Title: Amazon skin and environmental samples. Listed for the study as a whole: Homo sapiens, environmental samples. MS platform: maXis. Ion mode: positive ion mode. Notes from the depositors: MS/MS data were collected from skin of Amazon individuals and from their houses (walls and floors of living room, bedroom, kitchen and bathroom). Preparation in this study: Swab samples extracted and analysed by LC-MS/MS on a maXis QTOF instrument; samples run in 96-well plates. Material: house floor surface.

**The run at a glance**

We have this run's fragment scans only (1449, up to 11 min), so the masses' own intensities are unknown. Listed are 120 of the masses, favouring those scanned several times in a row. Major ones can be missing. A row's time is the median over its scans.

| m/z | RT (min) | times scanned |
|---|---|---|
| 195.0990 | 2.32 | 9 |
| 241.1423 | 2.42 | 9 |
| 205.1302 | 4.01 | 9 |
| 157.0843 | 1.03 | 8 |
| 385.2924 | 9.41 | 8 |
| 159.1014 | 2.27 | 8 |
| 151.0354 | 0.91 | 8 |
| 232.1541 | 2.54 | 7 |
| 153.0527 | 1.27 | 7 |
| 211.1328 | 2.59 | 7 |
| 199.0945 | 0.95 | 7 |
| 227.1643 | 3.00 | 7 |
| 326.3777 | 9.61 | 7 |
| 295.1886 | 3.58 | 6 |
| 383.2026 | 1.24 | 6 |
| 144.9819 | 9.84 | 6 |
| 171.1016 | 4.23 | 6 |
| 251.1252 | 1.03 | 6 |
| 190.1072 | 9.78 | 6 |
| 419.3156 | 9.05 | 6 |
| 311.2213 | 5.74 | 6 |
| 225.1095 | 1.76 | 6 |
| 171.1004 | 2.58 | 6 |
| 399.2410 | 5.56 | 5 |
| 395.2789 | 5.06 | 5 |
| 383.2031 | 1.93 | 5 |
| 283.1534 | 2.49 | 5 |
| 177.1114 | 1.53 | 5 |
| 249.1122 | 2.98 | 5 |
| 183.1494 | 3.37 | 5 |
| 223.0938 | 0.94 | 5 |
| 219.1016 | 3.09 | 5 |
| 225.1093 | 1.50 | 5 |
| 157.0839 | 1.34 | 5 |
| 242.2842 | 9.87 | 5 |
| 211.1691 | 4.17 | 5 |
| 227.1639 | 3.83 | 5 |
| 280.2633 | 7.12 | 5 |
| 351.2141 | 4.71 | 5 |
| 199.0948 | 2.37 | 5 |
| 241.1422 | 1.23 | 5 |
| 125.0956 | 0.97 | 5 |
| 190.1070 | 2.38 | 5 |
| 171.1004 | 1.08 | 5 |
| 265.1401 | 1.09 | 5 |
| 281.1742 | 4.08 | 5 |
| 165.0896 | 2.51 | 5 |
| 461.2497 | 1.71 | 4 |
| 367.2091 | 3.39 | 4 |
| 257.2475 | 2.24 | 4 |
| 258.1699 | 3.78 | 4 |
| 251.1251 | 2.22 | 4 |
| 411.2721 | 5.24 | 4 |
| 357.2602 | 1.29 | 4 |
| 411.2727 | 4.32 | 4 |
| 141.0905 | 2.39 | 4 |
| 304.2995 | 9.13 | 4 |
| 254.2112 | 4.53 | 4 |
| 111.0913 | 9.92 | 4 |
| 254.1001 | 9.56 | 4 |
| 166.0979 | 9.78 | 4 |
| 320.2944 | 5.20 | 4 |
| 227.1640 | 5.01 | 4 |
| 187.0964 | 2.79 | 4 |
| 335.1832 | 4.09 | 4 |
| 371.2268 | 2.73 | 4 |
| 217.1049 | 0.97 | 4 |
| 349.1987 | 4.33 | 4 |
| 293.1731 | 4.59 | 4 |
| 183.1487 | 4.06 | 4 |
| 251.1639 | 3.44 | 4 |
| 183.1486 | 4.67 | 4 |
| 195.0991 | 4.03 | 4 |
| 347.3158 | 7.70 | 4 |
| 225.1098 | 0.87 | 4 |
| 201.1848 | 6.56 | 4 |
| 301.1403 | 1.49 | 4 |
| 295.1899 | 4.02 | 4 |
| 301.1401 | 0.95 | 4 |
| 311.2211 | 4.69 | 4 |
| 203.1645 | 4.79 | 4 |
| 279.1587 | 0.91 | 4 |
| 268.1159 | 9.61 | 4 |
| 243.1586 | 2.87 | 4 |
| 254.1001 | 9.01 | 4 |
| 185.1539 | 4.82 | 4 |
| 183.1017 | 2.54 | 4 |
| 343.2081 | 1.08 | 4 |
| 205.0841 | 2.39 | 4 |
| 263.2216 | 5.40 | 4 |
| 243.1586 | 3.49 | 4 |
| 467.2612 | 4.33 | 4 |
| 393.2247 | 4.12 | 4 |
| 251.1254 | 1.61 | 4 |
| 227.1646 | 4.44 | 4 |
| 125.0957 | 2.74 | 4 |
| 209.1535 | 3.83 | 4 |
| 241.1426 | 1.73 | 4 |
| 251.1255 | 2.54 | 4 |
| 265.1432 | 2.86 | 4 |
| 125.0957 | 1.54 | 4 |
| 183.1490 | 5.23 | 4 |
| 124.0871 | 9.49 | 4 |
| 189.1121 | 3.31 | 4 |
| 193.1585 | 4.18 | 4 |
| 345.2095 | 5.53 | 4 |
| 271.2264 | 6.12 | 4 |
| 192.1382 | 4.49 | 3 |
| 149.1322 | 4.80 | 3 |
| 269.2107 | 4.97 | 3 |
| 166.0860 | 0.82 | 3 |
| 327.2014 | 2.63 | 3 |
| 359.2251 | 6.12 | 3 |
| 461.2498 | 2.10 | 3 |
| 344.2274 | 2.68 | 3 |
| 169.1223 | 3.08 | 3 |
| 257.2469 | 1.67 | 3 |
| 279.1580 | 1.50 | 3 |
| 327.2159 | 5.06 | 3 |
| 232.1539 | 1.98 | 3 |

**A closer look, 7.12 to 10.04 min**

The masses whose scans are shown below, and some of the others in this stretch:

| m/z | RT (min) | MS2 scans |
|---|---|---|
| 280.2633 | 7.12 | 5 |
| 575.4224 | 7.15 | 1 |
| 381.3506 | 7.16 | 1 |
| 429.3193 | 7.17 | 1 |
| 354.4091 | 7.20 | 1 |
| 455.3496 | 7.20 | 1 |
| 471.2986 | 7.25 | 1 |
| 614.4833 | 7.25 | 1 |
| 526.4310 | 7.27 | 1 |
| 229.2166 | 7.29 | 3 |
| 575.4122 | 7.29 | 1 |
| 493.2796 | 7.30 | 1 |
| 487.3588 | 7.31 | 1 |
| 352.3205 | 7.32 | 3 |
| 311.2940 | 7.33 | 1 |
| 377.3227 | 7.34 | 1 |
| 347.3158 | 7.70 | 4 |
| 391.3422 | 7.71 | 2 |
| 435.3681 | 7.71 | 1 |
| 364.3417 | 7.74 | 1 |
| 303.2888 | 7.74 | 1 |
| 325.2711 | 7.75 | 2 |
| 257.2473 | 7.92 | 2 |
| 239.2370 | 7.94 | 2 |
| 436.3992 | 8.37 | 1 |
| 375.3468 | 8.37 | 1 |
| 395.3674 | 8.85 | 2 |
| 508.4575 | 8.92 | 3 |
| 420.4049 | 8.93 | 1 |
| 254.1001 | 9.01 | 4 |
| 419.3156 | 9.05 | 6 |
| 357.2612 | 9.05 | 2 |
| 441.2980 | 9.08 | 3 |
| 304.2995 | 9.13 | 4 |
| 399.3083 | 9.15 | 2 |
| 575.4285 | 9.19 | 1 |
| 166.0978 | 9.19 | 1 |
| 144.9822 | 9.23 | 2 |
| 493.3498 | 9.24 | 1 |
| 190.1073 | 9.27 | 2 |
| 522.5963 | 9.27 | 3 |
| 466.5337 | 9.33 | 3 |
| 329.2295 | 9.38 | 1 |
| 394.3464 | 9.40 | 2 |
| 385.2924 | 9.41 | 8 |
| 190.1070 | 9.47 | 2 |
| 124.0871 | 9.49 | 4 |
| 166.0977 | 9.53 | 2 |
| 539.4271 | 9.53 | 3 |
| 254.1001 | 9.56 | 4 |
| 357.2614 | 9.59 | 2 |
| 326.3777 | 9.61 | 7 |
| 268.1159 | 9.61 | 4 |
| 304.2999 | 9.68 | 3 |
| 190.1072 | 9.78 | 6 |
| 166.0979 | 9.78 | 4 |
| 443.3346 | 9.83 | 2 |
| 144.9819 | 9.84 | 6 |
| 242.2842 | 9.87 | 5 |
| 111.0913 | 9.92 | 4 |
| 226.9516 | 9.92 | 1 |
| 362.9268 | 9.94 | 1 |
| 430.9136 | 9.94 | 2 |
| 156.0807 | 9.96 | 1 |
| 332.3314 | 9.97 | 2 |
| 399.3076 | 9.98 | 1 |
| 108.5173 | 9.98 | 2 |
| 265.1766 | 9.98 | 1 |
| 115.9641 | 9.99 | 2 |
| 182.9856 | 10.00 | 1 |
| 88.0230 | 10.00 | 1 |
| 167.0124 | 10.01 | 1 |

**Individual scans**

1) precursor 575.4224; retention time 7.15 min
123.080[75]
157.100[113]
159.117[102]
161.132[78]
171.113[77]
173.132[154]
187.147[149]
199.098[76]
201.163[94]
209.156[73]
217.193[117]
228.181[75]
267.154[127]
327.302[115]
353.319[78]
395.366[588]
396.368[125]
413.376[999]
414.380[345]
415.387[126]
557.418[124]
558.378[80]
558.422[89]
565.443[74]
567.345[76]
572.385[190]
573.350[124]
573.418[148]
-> Fragments with one fitting formula: 173.132 C13H17+, 161.132 C12H17+, 159.117 C12H15+.

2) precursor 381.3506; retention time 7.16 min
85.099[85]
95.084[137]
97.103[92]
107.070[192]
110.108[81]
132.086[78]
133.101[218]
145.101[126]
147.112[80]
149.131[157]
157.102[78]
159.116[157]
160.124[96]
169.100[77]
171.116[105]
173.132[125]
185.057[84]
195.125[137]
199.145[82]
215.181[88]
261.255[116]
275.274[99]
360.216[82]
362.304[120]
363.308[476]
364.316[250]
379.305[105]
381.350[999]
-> Tentative composition C28H45+. This scan alone may not settle the call.

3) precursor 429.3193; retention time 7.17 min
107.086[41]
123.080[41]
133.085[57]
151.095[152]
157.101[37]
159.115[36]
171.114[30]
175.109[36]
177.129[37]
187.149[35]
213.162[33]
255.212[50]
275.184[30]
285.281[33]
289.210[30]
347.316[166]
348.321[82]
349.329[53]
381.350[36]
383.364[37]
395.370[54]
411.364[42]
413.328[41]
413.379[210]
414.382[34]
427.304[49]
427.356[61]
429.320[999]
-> Fragments with one fitting formula: 157.101 C12H13+, 107.086 C8H11+.

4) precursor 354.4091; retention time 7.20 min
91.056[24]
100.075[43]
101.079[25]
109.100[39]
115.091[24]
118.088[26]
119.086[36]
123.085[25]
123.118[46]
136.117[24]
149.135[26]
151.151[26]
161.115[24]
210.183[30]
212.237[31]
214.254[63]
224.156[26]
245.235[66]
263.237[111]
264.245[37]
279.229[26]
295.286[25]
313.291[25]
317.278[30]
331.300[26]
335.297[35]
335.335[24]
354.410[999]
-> Tentative composition C24H52N+.

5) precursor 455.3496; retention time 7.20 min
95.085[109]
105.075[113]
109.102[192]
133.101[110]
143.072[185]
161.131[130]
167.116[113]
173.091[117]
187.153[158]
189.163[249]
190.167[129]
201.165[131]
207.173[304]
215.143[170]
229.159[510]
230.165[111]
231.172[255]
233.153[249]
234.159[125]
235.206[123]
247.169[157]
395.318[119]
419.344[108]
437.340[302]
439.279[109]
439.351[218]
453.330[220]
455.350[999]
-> Composition C30H47O3+; not identified further. This scan alone may not settle the call.

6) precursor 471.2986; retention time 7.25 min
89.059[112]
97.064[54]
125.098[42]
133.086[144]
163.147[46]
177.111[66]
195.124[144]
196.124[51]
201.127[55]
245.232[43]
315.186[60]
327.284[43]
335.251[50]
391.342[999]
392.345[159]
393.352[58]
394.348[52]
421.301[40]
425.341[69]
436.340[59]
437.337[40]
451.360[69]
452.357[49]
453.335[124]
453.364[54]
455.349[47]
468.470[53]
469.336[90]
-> [M+H]+ of C22H46O8S; a weak lead is CCCCCCCCCCCCCCOCCOCCOCCOCCOS(=O)(=O)O or something close to it. Confidence 0.58. Class: Organic sulfuric acids and derivatives. This scan alone may not settle the call.
Peak formulas, by exact mass:
- m/z 391.342 C22H47O5+
- m/z 201.127 C14H17O+
- m/z 195.124 C8H19O5+
- m/z 163.147 C12H19+
- m/z 133.086 C6H13O3+
- m/z 89.059 C4H9O2+

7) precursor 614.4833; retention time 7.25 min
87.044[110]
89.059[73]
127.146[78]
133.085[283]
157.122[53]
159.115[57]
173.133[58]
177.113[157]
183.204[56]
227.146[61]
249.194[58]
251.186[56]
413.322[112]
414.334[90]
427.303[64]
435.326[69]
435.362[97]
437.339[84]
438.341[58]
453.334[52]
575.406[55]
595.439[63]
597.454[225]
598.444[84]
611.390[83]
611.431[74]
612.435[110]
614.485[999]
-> Tentative composition C31H68NO10+.

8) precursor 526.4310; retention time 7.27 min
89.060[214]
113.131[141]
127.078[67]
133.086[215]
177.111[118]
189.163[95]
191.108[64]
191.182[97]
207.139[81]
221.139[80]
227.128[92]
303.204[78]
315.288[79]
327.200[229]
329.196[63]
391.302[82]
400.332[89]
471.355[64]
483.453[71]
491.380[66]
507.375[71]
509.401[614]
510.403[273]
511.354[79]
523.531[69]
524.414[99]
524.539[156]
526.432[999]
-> Tentative composition C27H60NO8+. This spectrum alone may not be enough to confirm it.

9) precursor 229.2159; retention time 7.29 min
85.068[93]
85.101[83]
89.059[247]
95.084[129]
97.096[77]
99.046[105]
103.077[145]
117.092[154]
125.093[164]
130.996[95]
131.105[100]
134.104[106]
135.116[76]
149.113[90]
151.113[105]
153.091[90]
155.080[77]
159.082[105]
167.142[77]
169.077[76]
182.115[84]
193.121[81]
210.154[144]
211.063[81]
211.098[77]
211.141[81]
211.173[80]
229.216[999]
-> Tentative composition C14H29O2+.

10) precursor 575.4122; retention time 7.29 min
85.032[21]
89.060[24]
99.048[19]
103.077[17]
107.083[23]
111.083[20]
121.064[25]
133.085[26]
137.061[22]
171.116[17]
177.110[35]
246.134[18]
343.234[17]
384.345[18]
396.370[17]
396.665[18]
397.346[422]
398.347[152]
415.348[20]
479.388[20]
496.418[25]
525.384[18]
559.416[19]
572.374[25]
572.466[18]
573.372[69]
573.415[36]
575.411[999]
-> Fragments with one fitting formula: 137.061 C8H9O2+, 89.060 C4H9O2+.

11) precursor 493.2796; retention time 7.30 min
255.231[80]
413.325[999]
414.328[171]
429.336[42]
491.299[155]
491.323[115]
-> Elutes with scan 6, and the two masses fit one molecule, C22H46O8S, as [M+H]+ there and [M+Na]+ here. That would make the ion C22H46NaO8S+.
Peak formulas, by exact mass:
- m/z 413.325 C22H46NaO5+
- m/z 255.231 C16H31O2+

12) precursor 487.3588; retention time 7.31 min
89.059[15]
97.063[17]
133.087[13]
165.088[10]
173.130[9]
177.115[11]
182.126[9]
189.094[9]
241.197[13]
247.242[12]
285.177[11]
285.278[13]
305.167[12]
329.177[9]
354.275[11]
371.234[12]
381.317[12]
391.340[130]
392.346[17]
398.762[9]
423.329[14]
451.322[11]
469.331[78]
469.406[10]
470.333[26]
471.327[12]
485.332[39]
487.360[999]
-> Tentative composition C25H52NaO7+. Another ion of the same compound would help confirm this.

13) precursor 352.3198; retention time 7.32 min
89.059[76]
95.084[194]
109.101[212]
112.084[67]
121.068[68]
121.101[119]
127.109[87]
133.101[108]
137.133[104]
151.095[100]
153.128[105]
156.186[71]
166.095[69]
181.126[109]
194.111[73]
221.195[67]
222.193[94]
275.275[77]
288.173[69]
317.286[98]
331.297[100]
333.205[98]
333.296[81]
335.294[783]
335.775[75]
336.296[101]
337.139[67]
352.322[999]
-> Tentative composition C22H42NO2+. Confidence 0.66.
Peak formulas, by exact mass:
- m/z 352.322 precursor
- m/z 335.294 C22H39O2+
- m/z 275.275 C20H35+
- m/z 153.128 C10H17O+
- m/z 137.133 C10H17+
- m/z 133.101 C10H13+
- m/z 121.101 C9H13+
- m/z 109.101 C8H13+

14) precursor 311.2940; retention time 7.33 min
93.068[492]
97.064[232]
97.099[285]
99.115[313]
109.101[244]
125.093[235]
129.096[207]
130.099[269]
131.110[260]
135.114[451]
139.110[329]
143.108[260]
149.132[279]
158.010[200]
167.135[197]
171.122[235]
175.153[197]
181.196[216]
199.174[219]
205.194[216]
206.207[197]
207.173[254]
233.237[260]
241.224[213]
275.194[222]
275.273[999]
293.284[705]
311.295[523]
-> Composition C20H39O2+; not identified further. Some main peaks are unassigned, so the spectrum may be mixed.

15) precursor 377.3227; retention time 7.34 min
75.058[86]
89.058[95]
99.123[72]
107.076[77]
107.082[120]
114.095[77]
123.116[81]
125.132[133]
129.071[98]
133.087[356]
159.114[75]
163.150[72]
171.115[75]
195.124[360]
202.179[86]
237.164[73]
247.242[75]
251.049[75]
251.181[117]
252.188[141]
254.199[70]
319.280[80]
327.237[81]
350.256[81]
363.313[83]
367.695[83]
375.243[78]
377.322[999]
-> Tentative composition C28H41+. This scan alone may not settle the call.

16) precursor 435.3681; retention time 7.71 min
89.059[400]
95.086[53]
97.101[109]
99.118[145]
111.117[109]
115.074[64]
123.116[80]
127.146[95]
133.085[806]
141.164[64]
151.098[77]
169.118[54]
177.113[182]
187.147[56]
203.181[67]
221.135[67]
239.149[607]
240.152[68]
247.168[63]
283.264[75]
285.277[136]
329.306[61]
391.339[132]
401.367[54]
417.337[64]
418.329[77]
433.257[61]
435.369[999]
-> [M+H]+ of C24H50O6; a weak lead is CCCCCCCCCCCCCCOCCOCCOCCOCCOCCO or something close to it. Confidence 0.51. Class: Organooxygen compounds.
Peak formulas, by exact mass:
- m/z 435.369 precursor
- m/z 391.339 C22H47O5+
- m/z 329.306 C20H41O3+
- m/z 285.277 C18H37O2+
- m/z 239.149 C10H23O6+
- m/z 203.181 C15H23+
- m/z 187.147 C14H19+
- m/z 141.164 C10H21+
- m/z 123.116 C9H15+
- m/z 111.117 C8H15+
- m/z 99.118 C7H15+
- m/z 97.101 C7H13+
- m/z 95.086 C7H11+
Candidates for C24H50O6 [M+H]+, with the chance of each:
- 0.46 CCCCCCCCCCCCCCOCCOCCOCCOCCOCCO
- 0.54 other

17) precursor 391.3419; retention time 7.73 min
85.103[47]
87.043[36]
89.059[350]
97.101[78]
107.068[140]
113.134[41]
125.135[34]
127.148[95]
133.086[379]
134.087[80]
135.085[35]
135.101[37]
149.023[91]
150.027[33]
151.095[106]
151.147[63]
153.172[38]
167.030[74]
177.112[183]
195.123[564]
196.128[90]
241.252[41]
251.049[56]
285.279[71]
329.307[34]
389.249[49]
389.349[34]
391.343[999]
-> [M+H]+ of C22H46O5; a weak lead is 2-[2-[2-(2-tetradecoxyethoxy)ethoxy]ethoxy]ethanol, CCCCCCCCCCCCCCOCCOCCOCCOCCO or something close to it. Confidence 0.51. Class: Organooxygen compounds.
Peak formulas, by exact mass:
- m/z 391.343 precursor
- m/z 329.307 C20H41O3+
- m/z 285.279 C18H37O2+
- m/z 241.252 C16H33O+
- m/z 195.123 C8H19O5+
- m/z 135.101 C6H15O3+
- m/z 127.148 C9H19+
- m/z 97.101 C7H13+
- m/z 87.043 C4H7O2+
Candidates for C22H46O5 [M+H]+, with the chance of each:
- 0.45 2-[2-[2-(2-tetradecoxyethoxy)ethoxy]ethoxy]ethanol, CCCCCCCCCCCCCCOCCOCCOCCOCCO
- 0.55 other

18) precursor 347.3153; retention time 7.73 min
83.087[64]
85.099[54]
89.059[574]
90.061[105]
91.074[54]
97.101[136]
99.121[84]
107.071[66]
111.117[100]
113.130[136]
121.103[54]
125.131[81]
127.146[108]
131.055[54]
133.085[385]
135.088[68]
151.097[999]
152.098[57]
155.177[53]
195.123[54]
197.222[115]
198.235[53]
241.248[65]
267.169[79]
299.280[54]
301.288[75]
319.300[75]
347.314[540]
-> Ion C20H43O4+, likely [M+H]+ of C20H42O4; structure open. This scan alone may not settle the call. Confidence 0.88.
Peak formulas, by exact mass:
- m/z 347.314 precursor
- m/z 151.097 C6H15O4+
- m/z 111.117 C8H15+
- m/z 107.071 C4H11O3+
- m/z 97.101 C7H13+
Candidates for C20H42O4 [M+H]+, with the chance of each:
- 0.31 2-[2-(2-tetradecoxyethoxy)ethoxy]ethanol, CCCCCCCCCCCCCCOCCOCCOCCO
- 0.04 1-[2-[2-(2-hexoxyethoxy)ethoxy]ethoxy]octane, CCCCCCCCOCCOCCOCCOCCCCCC
- 0.03 1-[2-[2-(2-heptoxyethoxy)ethoxy]ethoxy]heptane, CCCCCCCOCCOCCOCCOCCCCCCC
- 0.03 2-[2-(2-tetradecan-7-yloxyethoxy)ethoxy]ethanol, CCCCCCCC(CCCCCC)OCCOCCOCCO
- 0.59 other

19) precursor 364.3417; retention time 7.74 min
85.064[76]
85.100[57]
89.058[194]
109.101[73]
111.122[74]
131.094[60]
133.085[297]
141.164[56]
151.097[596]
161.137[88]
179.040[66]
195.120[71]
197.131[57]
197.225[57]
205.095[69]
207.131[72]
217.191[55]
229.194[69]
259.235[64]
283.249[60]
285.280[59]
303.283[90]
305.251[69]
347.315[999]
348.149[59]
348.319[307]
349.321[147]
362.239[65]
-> Elutes with scan 18, and together they fit one molecule, C20H42O4, as [M+H]+ there and [M+NH4]+ here. That would make the ion C20H46NO4+.
Peak formulas, by exact mass:
- m/z 347.315 C20H43O4+
- m/z 285.280 C18H37O2+
- m/z 197.225 C14H29+
- m/z 151.097 C6H15O4+
- m/z 141.164 C10H21+
- m/z 109.101 C8H13+
- m/z 85.064 C5H9O+

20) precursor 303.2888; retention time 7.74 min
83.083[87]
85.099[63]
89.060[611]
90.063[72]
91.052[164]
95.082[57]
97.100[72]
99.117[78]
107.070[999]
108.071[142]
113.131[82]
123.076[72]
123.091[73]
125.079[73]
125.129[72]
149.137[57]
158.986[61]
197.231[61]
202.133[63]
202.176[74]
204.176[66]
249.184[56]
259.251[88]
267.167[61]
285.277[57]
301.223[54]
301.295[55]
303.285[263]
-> Tentative composition C18H39O3+. Confidence 0.78.
Peak formulas, by exact mass:
- m/z 285.277 C18H37O2+
- m/z 107.070 C4H11O3+
- m/z 99.117 C7H15+
Candidates for C18H38O3 [M+H]+, with the chance of each:
- 0.10 2-(2-tetradecoxyethoxy)ethanol, CCCCCCCCCCCCCCOCCOCCO
- 0.04 2-(2-tetradecan-7-yloxyethoxy)ethanol, CCCCCCCC(CCCCCC)OCCOCCO
- 0.04 2-methoxy-3-tetradecoxypropan-1-ol, CCCCCCCCCCCCCCOCC(CO)OC
- 0.82 other

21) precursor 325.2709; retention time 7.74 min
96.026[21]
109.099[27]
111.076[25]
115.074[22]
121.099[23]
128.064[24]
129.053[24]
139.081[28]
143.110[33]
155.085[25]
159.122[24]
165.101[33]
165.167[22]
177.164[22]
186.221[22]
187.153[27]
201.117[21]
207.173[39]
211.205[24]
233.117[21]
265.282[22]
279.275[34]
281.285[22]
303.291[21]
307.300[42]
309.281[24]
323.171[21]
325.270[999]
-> Composition C18H38NaO3+; not identified further. Another ion of the same compound would help confirm this.

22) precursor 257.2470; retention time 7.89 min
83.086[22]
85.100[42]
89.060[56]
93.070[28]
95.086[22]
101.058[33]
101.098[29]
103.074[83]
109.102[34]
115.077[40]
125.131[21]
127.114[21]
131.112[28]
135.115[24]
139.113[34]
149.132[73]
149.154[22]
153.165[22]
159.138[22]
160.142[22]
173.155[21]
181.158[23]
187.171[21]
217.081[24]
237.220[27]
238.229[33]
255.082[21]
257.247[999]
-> Composition C16H33O2+; not identified further. This scan alone may not settle the call.

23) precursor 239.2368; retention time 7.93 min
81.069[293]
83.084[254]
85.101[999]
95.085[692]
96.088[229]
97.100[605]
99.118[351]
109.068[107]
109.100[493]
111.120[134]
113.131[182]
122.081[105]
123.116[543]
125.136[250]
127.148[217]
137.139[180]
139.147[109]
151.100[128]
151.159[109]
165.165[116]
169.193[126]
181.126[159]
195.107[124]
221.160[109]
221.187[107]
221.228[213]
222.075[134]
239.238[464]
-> Composition C16H31O+; not identified further. Confidence 0.97.
Peak formulas, by exact mass:
- m/z 239.238 precursor
- m/z 165.165 C12H21+
- m/z 127.148 C9H19+
- m/z 123.116 C9H15+
- m/z 113.131 C8H17+
- m/z 109.100 C8H13+
- m/z 97.100 C7H13+
- m/z 95.085 C7H11+
- m/z 85.101 C6H13+
- m/z 81.069 C6H9+
Candidates for C16H30O [M+H]+, with the chance of each:
- 0.20 Hexadec-8-en-2-one, CCCCCCCC=CCCCCCC(C)=O
- 0.06 CC1=CCC(CCC(C)CC(C)CO)C1(C)C
- 0.74 other

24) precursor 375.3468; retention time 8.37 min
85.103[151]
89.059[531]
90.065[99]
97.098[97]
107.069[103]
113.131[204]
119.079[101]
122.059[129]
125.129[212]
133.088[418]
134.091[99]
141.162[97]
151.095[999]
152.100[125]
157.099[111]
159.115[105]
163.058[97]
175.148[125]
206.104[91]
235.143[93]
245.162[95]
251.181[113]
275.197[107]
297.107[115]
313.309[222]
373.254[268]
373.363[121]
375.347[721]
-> Tentative composition C22H47O4+. This scan alone may not settle the call.

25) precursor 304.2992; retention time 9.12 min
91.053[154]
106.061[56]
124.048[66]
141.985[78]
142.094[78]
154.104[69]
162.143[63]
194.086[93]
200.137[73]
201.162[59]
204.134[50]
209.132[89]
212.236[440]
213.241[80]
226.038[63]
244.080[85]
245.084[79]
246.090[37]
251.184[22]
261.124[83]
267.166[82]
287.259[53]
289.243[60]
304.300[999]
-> Composition C21H38N+; not identified further.

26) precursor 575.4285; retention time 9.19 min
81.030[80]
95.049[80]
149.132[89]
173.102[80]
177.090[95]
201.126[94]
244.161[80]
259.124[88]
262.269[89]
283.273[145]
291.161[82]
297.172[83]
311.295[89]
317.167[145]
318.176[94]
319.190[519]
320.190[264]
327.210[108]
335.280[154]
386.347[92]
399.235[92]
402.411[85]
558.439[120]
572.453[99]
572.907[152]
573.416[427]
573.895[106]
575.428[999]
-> Fragments with one fitting formula: 149.132 C11H17+.

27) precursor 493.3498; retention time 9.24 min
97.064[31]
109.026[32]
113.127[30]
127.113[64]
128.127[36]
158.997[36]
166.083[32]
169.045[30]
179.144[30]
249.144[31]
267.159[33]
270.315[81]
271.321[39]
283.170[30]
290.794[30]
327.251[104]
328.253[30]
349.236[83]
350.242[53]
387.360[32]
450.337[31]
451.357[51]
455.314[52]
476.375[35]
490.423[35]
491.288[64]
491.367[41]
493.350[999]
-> Tentative composition C27H50NaO6+.

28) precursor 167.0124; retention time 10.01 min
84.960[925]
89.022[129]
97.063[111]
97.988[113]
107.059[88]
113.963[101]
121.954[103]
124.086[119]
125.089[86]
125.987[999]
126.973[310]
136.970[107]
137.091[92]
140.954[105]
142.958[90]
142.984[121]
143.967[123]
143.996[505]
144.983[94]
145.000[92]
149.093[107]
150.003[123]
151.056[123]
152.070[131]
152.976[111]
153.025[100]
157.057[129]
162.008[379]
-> Neutral losses: C2H7N to 121.954. Fragments with one fitting formula: 89.022 C3H5O3+.

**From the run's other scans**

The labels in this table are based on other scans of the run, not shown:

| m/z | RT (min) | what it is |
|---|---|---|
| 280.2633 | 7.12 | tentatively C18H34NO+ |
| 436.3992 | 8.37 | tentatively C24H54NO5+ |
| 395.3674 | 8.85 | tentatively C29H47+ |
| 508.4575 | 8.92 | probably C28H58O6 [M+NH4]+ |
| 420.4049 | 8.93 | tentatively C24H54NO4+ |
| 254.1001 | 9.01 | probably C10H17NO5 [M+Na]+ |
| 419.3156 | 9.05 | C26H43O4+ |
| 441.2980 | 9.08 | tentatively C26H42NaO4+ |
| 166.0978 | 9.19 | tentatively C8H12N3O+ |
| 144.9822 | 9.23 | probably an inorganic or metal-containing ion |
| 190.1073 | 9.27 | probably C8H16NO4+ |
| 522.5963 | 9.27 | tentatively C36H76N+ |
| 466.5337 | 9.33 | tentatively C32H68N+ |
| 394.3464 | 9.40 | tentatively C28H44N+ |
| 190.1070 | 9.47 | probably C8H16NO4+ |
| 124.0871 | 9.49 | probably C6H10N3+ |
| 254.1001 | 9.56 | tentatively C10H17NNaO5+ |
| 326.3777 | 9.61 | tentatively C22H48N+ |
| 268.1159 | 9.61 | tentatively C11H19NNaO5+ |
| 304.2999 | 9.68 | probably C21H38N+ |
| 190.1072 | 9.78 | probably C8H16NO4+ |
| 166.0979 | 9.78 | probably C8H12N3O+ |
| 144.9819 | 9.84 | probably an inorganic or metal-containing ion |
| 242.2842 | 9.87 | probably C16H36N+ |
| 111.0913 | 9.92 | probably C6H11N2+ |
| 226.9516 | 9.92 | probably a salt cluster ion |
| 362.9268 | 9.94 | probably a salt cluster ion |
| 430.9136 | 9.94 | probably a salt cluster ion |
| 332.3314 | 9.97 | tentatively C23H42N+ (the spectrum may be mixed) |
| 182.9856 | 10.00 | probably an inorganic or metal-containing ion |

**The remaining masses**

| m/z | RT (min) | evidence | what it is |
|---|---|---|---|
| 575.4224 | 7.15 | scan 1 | unknown |
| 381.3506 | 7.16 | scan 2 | tentatively C28H45+ |
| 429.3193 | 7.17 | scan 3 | unknown |
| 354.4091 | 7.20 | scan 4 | tentatively C24H52N+ |
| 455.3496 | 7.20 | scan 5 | probably C30H47O3+ |
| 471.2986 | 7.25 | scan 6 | tentatively CCCCCCCCCCCCCCOCCOCCOCCOCCOS(=O)(=O)O or an isomer, C22H46O8S [M+H]+, usually a lab contaminant |
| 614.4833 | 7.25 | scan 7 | tentatively C31H68NO10+ |
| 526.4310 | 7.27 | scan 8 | tentatively C27H60NO8+ |
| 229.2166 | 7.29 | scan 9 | tentatively C14H29O2+ |
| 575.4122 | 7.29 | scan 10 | unknown |
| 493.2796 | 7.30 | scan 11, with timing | probably [M+Na]+ of the molecule that gives 471.2986 (tentatively CCCCCCCCCCCCCCOCCOCCOCCOCCOS(=O)(=O)O or an isomer), usually a lab contaminant |
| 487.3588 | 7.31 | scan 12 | tentatively C25H52NaO7+ |
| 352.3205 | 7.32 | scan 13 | tentatively C22H42NO2+ |
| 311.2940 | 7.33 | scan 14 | probably C20H39O2+ (the spectrum may be mixed) |
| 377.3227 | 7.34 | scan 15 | tentatively C28H41+ |
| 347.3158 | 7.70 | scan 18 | probably C20H42O4 [M+H]+ |
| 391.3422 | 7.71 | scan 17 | tentatively 2-[2-[2-(2-tetradecoxyethoxy)ethoxy]ethoxy]ethanol or an isomer, C22H46O5 [M+H]+, usually a lab contaminant |
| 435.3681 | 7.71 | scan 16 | tentatively CCCCCCCCCCCCCCOCCOCCOCCOCCOCCO or an isomer, C24H50O6 [M+H]+, usually a lab contaminant |
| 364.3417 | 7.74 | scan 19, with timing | probably [M+NH4]+ of the molecule that gives 347.3158 (C20H42O4) |
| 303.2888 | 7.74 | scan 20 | tentatively C18H39O3+ |
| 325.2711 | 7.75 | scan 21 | probably C18H38NaO3+ |
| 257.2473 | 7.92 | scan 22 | probably C16H33O2+ |
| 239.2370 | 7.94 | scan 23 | C16H31O+ |
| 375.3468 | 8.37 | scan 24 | tentatively C22H47O4+ |
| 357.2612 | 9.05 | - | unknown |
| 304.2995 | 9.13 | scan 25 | probably C21H38N+ |
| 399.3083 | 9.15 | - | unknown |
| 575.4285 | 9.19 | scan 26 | unknown |
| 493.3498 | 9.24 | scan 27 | tentatively C27H50NaO6+ |
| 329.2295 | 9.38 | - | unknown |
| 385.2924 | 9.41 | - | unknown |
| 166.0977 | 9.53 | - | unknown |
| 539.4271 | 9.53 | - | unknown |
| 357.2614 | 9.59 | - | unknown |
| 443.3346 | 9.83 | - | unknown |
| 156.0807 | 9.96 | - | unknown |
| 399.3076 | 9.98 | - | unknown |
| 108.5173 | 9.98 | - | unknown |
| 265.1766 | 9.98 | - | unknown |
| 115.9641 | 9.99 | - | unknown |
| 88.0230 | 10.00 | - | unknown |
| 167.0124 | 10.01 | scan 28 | unknown |

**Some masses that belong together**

- At 7.25 min, 2 masses probably come from one molecule, tentatively CCCCCCCCCCCCCCOCCOCCOCCOCCOS(=O)(=O)O or an isomer (C22H46O8S), usually a lab contaminant: 471.2986 [M+H]+ and 493.2796 [M+Na]+.
- At 7.70 min, 2 masses probably come from one molecule, C20H42O4: 347.3158 [M+H]+ and 364.3417 [M+NH4]+.